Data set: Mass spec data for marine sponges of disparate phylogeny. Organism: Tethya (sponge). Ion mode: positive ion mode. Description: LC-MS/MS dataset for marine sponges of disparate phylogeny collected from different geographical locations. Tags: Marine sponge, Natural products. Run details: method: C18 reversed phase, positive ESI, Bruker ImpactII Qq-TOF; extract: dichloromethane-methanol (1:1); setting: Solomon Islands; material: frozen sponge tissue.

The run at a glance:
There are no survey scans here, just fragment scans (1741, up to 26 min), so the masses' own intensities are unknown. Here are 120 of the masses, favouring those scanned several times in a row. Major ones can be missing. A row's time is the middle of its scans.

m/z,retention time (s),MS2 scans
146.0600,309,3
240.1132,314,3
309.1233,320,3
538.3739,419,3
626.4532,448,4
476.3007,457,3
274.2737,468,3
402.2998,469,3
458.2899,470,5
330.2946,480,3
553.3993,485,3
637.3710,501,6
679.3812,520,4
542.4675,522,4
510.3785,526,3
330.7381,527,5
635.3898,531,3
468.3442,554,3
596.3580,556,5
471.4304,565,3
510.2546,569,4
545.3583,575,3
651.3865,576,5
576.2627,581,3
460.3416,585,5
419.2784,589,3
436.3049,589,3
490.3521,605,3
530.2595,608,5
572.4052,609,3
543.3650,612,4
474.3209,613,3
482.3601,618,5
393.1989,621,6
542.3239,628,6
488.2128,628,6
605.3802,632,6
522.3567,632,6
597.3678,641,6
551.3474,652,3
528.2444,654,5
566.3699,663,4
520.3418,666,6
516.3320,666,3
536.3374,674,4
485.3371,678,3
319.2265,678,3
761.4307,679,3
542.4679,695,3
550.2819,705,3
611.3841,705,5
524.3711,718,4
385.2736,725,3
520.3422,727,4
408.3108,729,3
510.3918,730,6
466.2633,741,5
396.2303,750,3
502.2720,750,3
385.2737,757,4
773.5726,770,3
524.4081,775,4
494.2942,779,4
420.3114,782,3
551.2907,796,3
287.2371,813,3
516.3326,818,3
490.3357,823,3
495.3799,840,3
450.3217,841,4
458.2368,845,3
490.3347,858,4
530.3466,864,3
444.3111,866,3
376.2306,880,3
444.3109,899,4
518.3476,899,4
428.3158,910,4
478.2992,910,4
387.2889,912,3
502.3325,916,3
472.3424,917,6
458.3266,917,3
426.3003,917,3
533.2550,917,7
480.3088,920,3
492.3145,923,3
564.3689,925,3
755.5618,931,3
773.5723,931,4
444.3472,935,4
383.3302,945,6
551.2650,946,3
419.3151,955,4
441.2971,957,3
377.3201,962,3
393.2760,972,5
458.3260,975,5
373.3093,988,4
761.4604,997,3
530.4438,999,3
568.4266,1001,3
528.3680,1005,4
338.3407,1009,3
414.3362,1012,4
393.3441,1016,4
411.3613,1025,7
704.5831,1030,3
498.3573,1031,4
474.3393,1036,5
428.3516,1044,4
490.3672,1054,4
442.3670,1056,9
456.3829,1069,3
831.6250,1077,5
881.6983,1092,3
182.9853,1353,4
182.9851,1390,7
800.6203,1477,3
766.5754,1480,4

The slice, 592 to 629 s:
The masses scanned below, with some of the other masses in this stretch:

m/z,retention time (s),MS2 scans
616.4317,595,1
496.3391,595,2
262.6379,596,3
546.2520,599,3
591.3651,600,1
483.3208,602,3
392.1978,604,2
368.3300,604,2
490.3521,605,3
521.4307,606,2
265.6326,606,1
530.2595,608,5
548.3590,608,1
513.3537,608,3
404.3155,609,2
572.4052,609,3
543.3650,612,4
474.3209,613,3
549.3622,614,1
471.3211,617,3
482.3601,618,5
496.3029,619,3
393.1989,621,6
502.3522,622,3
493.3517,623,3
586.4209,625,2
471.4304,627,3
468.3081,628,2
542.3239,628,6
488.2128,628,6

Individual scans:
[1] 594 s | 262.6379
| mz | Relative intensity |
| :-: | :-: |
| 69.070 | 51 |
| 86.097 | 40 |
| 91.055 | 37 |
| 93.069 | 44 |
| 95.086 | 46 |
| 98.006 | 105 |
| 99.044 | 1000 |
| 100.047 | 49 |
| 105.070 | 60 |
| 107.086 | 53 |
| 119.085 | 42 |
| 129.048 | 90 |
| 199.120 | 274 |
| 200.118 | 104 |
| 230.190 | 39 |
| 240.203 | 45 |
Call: Not annotated.

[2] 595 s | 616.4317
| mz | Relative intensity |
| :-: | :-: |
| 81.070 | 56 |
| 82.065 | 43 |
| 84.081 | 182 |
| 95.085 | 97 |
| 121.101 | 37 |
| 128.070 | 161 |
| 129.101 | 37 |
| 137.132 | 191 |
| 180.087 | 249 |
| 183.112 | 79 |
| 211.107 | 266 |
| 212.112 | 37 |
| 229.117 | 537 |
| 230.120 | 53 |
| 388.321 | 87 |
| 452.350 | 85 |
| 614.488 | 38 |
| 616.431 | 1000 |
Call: Fragments with one fitting formula: 95.085 C7H11+, 84.081 C5H10N+, 82.065 C5H8N+, 81.070 C6H9+. Commonly read as 84.081 (lysine or pipecolate immonium), though other structures fit. Tentative formulas, best first: C35H58N3O6+ 0.10.

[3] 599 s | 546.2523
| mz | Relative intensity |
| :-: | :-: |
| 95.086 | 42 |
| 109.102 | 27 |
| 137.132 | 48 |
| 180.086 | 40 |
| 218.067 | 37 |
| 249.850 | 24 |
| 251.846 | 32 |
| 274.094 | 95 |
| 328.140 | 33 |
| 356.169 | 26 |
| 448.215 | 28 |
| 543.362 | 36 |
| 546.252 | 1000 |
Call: Fragments with one fitting formula: 109.102 C8H13+, 95.086 C7H11+. Tentative formulas, best first: C23H41NNaO12+ 0.09.

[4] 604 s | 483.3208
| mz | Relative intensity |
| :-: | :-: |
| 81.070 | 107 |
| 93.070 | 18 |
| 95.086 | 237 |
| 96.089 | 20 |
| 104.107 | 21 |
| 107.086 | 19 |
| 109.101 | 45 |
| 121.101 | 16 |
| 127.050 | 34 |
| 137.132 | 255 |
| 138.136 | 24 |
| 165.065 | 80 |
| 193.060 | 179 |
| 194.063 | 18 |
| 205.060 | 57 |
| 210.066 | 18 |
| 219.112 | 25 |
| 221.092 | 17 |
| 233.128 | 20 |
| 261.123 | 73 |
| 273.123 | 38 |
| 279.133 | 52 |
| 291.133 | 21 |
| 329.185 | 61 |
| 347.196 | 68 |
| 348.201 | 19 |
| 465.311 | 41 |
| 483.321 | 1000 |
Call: Best ion formula, uncertain: C29H43N2O4+.
Peaks:
483.321 precursor
465.311 C29H41N2O3+
347.196 C19H27N2O4+
329.185 C19H25N2O3+
291.133 C15H19N2O4+
279.133 C14H19N2O4+
273.123 C15H17N2O3+
261.123 C14H17N2O3+
233.128 C13H17N2O2+
221.092 C11H13N2O3+
219.112 C12H15N2O2+
205.060 C10H9N2O3+
193.060 C9H9N2O3+
165.065 C8H9N2O2+
127.050 C5H7N2O2+
109.101 C8H13+
107.086 C8H11+
104.107 C5H14NO+
95.086 C7H11+
93.070 C7H9+
81.070 C6H9+

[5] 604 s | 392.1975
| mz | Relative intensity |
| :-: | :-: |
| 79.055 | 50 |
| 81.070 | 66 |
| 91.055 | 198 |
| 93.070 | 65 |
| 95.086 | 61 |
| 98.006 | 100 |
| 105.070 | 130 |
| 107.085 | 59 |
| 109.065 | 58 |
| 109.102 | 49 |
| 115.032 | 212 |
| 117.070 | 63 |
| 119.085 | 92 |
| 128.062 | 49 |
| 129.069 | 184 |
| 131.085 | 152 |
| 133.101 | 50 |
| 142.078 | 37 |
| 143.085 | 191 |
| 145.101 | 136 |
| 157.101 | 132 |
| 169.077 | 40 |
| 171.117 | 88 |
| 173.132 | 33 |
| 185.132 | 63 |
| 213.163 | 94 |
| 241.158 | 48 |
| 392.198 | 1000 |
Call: Fragments with one fitting formula: 173.132 C13H17+, 171.117 C13H15+, 157.101 C12H13+, 145.101 C11H13+, 133.101 C10H13+, 131.085 C10H11+, 129.069 C10H9+, 119.085 C9H11+, 117.070 C9H9+, 109.102 C8H13+, 107.085 C8H11+, 105.070 C8H9+, 95.086 C7H11+, 93.070 C7H9+, 91.055 C7H7+, 81.070 C6H9+, 79.055 C6H7+. Commonly read as 91.055 (benzyl or tropylium), though other structures fit.

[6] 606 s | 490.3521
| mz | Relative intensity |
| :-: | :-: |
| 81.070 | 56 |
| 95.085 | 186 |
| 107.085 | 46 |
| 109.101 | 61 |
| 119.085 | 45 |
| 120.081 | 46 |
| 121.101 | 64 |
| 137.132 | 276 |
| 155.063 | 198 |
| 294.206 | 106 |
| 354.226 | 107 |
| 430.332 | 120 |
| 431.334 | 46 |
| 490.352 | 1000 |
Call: Best ion formula, uncertain: C29H48NO5+. The call may need more than this one scan.
Peaks:
490.352 precursor
430.332 C27H44NO3+
354.226 C19H32NO5+
294.206 C17H28NO3+
120.081 C8H10N+
119.085 C9H11+
109.101 C8H13+
107.085 C8H11+
95.085 C7H11+
81.070 C6H9+

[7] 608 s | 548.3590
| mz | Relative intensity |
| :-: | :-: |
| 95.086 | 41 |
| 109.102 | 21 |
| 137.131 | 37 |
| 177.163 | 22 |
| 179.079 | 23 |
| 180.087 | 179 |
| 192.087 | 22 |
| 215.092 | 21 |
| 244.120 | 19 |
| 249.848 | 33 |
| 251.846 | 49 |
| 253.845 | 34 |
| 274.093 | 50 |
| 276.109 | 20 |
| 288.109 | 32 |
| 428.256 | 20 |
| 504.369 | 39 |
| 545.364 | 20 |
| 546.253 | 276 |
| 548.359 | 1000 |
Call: Neutral losses: CO2 to 504.369. Fragments with one fitting formula: 109.102 C8H13+, 95.086 C7H11+.

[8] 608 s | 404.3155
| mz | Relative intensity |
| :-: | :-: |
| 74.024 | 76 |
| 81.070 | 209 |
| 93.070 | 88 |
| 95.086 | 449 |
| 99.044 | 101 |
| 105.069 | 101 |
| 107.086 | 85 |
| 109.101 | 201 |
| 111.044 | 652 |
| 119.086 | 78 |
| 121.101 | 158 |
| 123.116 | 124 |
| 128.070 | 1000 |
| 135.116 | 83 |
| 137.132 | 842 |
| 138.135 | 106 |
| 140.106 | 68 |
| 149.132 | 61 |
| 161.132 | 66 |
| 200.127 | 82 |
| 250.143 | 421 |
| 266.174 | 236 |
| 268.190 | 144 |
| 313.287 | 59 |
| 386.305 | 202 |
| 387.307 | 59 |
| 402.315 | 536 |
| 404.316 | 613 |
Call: The ion is C25H42NO3+.
Peaks:
404.316 precursor
386.305 C25H40NO2+
313.287 C23H37+
268.190 C15H26NO3+
266.174 C15H24NO3+
250.143 C14H20NO3+
200.127 C10H18NO3+
161.132 C12H17+
149.132 C11H17+
140.106 C8H14NO+
128.070 C6H10NO2+
119.086 C9H11+
111.044 C6H7O2+
109.101 C8H13+
107.086 C8H11+
105.069 C8H9+
99.044 C5H7O2+
95.086 C7H11+
93.070 C7H9+
81.070 C6H9+
74.024 C2H4NO2+

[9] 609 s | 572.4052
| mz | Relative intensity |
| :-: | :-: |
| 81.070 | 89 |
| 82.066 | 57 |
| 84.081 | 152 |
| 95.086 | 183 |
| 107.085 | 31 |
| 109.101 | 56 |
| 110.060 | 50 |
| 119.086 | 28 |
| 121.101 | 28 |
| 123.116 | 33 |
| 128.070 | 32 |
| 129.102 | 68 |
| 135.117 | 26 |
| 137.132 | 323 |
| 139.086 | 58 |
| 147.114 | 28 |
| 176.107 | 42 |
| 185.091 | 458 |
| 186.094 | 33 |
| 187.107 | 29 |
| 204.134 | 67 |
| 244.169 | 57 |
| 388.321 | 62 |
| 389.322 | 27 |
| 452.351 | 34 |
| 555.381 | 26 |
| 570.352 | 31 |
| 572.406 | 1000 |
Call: Tentative formulas, best first: C33H54N3O5+ 0.67. Assuming C33H54N3O5+: peaks explained: 555.381 C33H51N2O5+, 388.321 C25H42NO2+, 244.169 C16H22NO+, 204.134 C8H18N3O3+, 187.107 C8H15N2O3+, 185.091 C8H13N2O3+, 176.107 C11H14NO+, 139.086 C7H11N2O+, 129.102 C6H13N2O+, 128.070 C6H10NO2+, 119.086 C9H11+, 110.060 C6H8NO+, 109.101 C8H13+, 107.085 C8H11+, 95.086 C7H11+, 84.081 C5H10N+, 82.066 C5H8N+, 81.070 C6H9+.

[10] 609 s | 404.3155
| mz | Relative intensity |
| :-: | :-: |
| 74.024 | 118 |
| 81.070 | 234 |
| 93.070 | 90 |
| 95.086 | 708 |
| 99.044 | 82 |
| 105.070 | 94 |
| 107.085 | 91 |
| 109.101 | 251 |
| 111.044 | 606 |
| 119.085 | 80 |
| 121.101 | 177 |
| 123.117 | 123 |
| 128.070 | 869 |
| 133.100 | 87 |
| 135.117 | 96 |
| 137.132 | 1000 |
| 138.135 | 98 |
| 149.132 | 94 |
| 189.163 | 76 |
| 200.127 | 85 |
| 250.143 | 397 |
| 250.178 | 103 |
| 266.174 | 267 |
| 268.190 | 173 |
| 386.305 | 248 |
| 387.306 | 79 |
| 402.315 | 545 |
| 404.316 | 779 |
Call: The ion is C25H42NO3+.
Peaks:
404.316 precursor
386.305 C25H40NO2+
268.190 C15H26NO3+
266.174 C15H24NO3+
250.178 C15H24NO2+
250.143 C14H20NO3+
200.127 C10H18NO3+
189.163 C14H21+
149.132 C11H17+
133.100 C10H13+
128.070 C6H10NO2+
119.085 C9H11+
111.044 C6H7O2+
109.101 C8H13+
107.085 C8H11+
105.070 C8H9+
99.044 C5H7O2+
95.086 C7H11+
93.070 C7H9+
81.070 C6H9+
74.024 C2H4NO2+

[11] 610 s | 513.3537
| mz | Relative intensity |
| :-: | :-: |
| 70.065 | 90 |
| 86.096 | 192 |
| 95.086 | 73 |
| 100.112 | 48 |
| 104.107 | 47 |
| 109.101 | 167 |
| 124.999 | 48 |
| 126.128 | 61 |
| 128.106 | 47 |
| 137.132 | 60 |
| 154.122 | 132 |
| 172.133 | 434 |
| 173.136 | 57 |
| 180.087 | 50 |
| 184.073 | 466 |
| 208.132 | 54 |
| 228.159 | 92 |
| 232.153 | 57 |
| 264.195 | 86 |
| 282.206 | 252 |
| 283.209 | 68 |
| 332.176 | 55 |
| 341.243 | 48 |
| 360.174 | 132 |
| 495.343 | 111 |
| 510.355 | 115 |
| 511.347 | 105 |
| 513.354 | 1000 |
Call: Neutral losses: H2O to 495.343. Fragments with one fitting formula: 126.128 C8H16N+, 109.101 C8H13+, 104.107 C5H14NO+, 100.112 C6H14N+, 95.086 C7H11+, 86.096 C5H12N+, 70.065 C4H8N+. Commonly read as 70.065 (proline immonium), though other structures fit.

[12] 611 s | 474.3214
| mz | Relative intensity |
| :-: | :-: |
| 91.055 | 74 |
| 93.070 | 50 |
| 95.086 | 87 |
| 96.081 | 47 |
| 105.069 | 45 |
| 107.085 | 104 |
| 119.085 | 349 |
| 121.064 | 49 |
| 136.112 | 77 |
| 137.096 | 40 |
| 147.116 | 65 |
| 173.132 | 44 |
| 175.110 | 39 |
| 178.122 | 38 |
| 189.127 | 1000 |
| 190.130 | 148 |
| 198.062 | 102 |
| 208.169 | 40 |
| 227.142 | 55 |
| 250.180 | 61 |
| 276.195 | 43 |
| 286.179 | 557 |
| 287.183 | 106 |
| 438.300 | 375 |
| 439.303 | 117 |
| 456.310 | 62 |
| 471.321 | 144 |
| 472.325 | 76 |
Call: The ion is C28H44NO5+.
Peaks:
456.310 C28H42NO4+
438.300 C28H40NO3+
286.179 C18H24NO2+
276.195 C17H26NO2+
250.180 C15H24NO2+
227.142 C16H19O+
208.169 C13H22NO+
189.127 C13H17O+
173.132 C13H17+
147.116 C11H15+
136.112 C9H14N+
121.064 C8H9O+
119.085 C9H11+
107.085 C8H11+
105.069 C8H9+
96.081 C6H10N+
95.086 C7H11+
93.070 C7H9+
91.055 C7H7+

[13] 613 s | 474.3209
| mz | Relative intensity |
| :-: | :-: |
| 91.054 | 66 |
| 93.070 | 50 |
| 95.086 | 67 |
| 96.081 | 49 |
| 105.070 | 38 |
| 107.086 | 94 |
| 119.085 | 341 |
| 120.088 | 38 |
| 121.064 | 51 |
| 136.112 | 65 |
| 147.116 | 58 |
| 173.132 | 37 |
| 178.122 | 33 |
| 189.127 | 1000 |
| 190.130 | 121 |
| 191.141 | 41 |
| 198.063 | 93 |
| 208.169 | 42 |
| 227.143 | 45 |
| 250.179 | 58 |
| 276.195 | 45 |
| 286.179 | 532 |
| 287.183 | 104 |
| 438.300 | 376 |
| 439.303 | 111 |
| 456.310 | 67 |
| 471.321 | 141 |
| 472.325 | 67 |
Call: The ion is C28H44NO5+.
Peaks:
456.310 C28H42NO4+
438.300 C28H40NO3+
286.179 C18H24NO2+
276.195 C17H26NO2+
250.179 C15H24NO2+
227.143 C16H19O+
208.169 C13H22NO+
191.141 C13H19O+
189.127 C13H17O+
147.116 C11H15+
136.112 C9H14N+
121.064 C8H9O+
119.085 C9H11+
107.086 C8H11+
96.081 C6H10N+
95.086 C7H11+
93.070 C7H9+
91.054 C7H7+

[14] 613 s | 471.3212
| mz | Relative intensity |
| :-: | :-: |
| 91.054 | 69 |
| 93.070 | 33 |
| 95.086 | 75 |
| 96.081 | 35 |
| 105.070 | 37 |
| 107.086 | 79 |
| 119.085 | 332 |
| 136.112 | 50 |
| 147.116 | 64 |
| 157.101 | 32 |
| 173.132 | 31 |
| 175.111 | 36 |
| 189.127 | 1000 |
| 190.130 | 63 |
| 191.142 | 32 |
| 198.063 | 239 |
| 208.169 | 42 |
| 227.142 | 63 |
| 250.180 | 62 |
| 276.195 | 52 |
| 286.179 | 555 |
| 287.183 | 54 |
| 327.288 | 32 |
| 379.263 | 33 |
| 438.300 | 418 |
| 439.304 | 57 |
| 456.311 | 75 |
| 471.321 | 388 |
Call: Fragments with one fitting formula: 147.116 C11H15+, 119.085 C9H11+, 107.086 C8H11+, 95.086 C7H11+, 91.054 C7H7+. Tentative formulas, best first: C28H43N2O4+ 0.31.

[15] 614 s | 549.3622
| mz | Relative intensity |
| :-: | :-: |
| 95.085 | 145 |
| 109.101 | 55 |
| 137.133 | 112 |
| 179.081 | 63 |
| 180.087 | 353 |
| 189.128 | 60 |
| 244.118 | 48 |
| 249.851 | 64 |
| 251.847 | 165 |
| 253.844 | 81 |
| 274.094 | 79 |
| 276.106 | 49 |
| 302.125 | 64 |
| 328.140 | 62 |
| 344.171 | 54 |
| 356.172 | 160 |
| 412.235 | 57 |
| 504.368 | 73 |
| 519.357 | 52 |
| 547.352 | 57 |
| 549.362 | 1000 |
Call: Fragments with one fitting formula: 109.101 C8H13+, 95.085 C7H11+.

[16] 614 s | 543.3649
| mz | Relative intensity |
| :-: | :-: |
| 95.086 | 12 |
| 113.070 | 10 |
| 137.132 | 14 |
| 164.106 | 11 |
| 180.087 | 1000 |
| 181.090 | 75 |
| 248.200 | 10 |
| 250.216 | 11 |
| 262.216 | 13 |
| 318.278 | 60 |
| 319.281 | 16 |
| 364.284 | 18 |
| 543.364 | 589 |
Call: Best ion formula, uncertain: C31H52NaO6+. This scan alone may not settle the call. Much of the strong signal is not assigned to this ion.

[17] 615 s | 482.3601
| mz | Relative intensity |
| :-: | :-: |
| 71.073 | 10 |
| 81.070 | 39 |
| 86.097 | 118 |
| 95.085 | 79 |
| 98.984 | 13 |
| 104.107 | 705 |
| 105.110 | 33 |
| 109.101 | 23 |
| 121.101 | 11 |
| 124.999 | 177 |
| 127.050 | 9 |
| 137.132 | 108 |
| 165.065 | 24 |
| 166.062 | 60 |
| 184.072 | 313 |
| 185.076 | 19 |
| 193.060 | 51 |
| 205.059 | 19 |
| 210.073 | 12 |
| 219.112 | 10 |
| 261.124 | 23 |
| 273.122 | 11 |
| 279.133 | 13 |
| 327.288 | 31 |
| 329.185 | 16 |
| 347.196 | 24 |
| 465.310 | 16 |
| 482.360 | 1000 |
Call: C24H52NO6P, [M+H]+: LPC O-16:0 or an isomer (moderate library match). Branching and the place of the chain on the backbone are not determined. Class: ether lysophosphatidylcholine.
Peaks:
482.360 precursor
184.072 C5H15NO4P+
166.062 C5H13NO3P+
124.999 C2H6O4P+
104.107 C5H14NO+
98.984 H4O4P+
86.097 C5H12N+

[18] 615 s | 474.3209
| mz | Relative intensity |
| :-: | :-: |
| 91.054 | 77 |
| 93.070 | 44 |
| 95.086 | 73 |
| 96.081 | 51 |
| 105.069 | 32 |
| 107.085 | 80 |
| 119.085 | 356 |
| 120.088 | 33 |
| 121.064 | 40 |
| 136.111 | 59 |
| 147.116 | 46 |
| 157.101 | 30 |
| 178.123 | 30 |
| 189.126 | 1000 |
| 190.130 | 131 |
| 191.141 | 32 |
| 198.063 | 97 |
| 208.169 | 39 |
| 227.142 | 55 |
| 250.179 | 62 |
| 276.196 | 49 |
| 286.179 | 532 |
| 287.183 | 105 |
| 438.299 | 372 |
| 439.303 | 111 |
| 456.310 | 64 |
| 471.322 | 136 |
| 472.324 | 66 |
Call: The ion is C28H44NO5+.
Peaks:
456.310 C28H42NO4+
438.299 C28H40NO3+
286.179 C18H24NO2+
276.196 C17H26NO2+
250.179 C15H24NO2+
227.142 C16H19O+
189.126 C13H17O+
147.116 C11H15+
136.111 C9H14N+
121.064 C8H9O+
119.085 C9H11+
107.085 C8H11+
96.081 C6H10N+
95.086 C7H11+
93.070 C7H9+
91.054 C7H7+

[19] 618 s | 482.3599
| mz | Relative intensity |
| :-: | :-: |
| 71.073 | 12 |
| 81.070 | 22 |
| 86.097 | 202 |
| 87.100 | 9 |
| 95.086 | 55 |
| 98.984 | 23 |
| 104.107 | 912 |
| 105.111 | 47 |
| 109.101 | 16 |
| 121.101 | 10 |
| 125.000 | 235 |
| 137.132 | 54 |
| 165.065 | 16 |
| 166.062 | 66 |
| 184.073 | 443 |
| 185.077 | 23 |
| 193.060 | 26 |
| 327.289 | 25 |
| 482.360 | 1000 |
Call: LPC O-16:0, C24H52NO6P, [M+H]+ (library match). The spectrum gives chain length, not branching or attachment site. Compound class: ether lysophosphatidylcholine.
Peaks:
482.360 precursor
184.073 C5H15NO4P+
166.062 C5H13NO3P+
125.000 C2H6O4P+
104.107 C5H14NO+
98.984 H4O4P+
86.097 C5H12N+

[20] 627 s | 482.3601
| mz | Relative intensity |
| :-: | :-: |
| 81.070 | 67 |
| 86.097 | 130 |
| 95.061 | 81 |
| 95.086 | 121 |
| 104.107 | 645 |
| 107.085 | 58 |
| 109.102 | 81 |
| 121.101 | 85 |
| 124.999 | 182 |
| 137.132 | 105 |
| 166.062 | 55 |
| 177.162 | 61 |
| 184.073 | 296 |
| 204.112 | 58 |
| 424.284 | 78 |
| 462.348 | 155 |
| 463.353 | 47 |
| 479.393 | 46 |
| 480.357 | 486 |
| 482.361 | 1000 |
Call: Probably LPC O-16:0, C24H52NO6P, as [M+H]+. This scan alone may not settle the call.
Peaks:
424.284 C20H43NO6P+
184.073 C5H15NO4P+
177.162 C13H21+
166.062 C5H13NO3P+
124.999 C2H6O4P+
109.102 C8H13+
107.085 C8H11+
104.107 C5H14NO+
95.086 C7H11+
86.097 C5H12N+
81.070 C6H9+

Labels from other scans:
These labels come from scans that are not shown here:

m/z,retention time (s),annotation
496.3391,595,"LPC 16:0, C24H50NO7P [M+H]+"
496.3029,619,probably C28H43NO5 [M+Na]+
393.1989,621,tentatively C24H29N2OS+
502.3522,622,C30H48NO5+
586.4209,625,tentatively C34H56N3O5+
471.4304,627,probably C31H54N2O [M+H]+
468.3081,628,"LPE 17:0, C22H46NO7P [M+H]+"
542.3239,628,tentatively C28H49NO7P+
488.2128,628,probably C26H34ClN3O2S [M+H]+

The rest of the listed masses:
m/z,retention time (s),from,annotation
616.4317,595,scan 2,unknown
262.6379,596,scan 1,unknown
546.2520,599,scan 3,unknown
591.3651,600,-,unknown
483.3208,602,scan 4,tentatively C29H43N2O4+
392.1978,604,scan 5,unknown
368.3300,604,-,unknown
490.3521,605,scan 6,tentatively C29H48NO5+
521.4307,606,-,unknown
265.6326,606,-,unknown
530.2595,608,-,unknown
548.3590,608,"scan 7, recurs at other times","unknown (perhaps background, or a peak's tail)"
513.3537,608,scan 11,unknown
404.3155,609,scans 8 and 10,C25H42NO3+
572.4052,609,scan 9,unknown
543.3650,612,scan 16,tentatively C31H52NaO6+ (the spectrum may be mixed)
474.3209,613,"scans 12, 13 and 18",C28H44NO5+
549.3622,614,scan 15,unknown
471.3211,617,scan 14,unknown
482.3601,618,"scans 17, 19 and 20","putatively LPC O-16:0, C24H52NO6P [M+H]+"
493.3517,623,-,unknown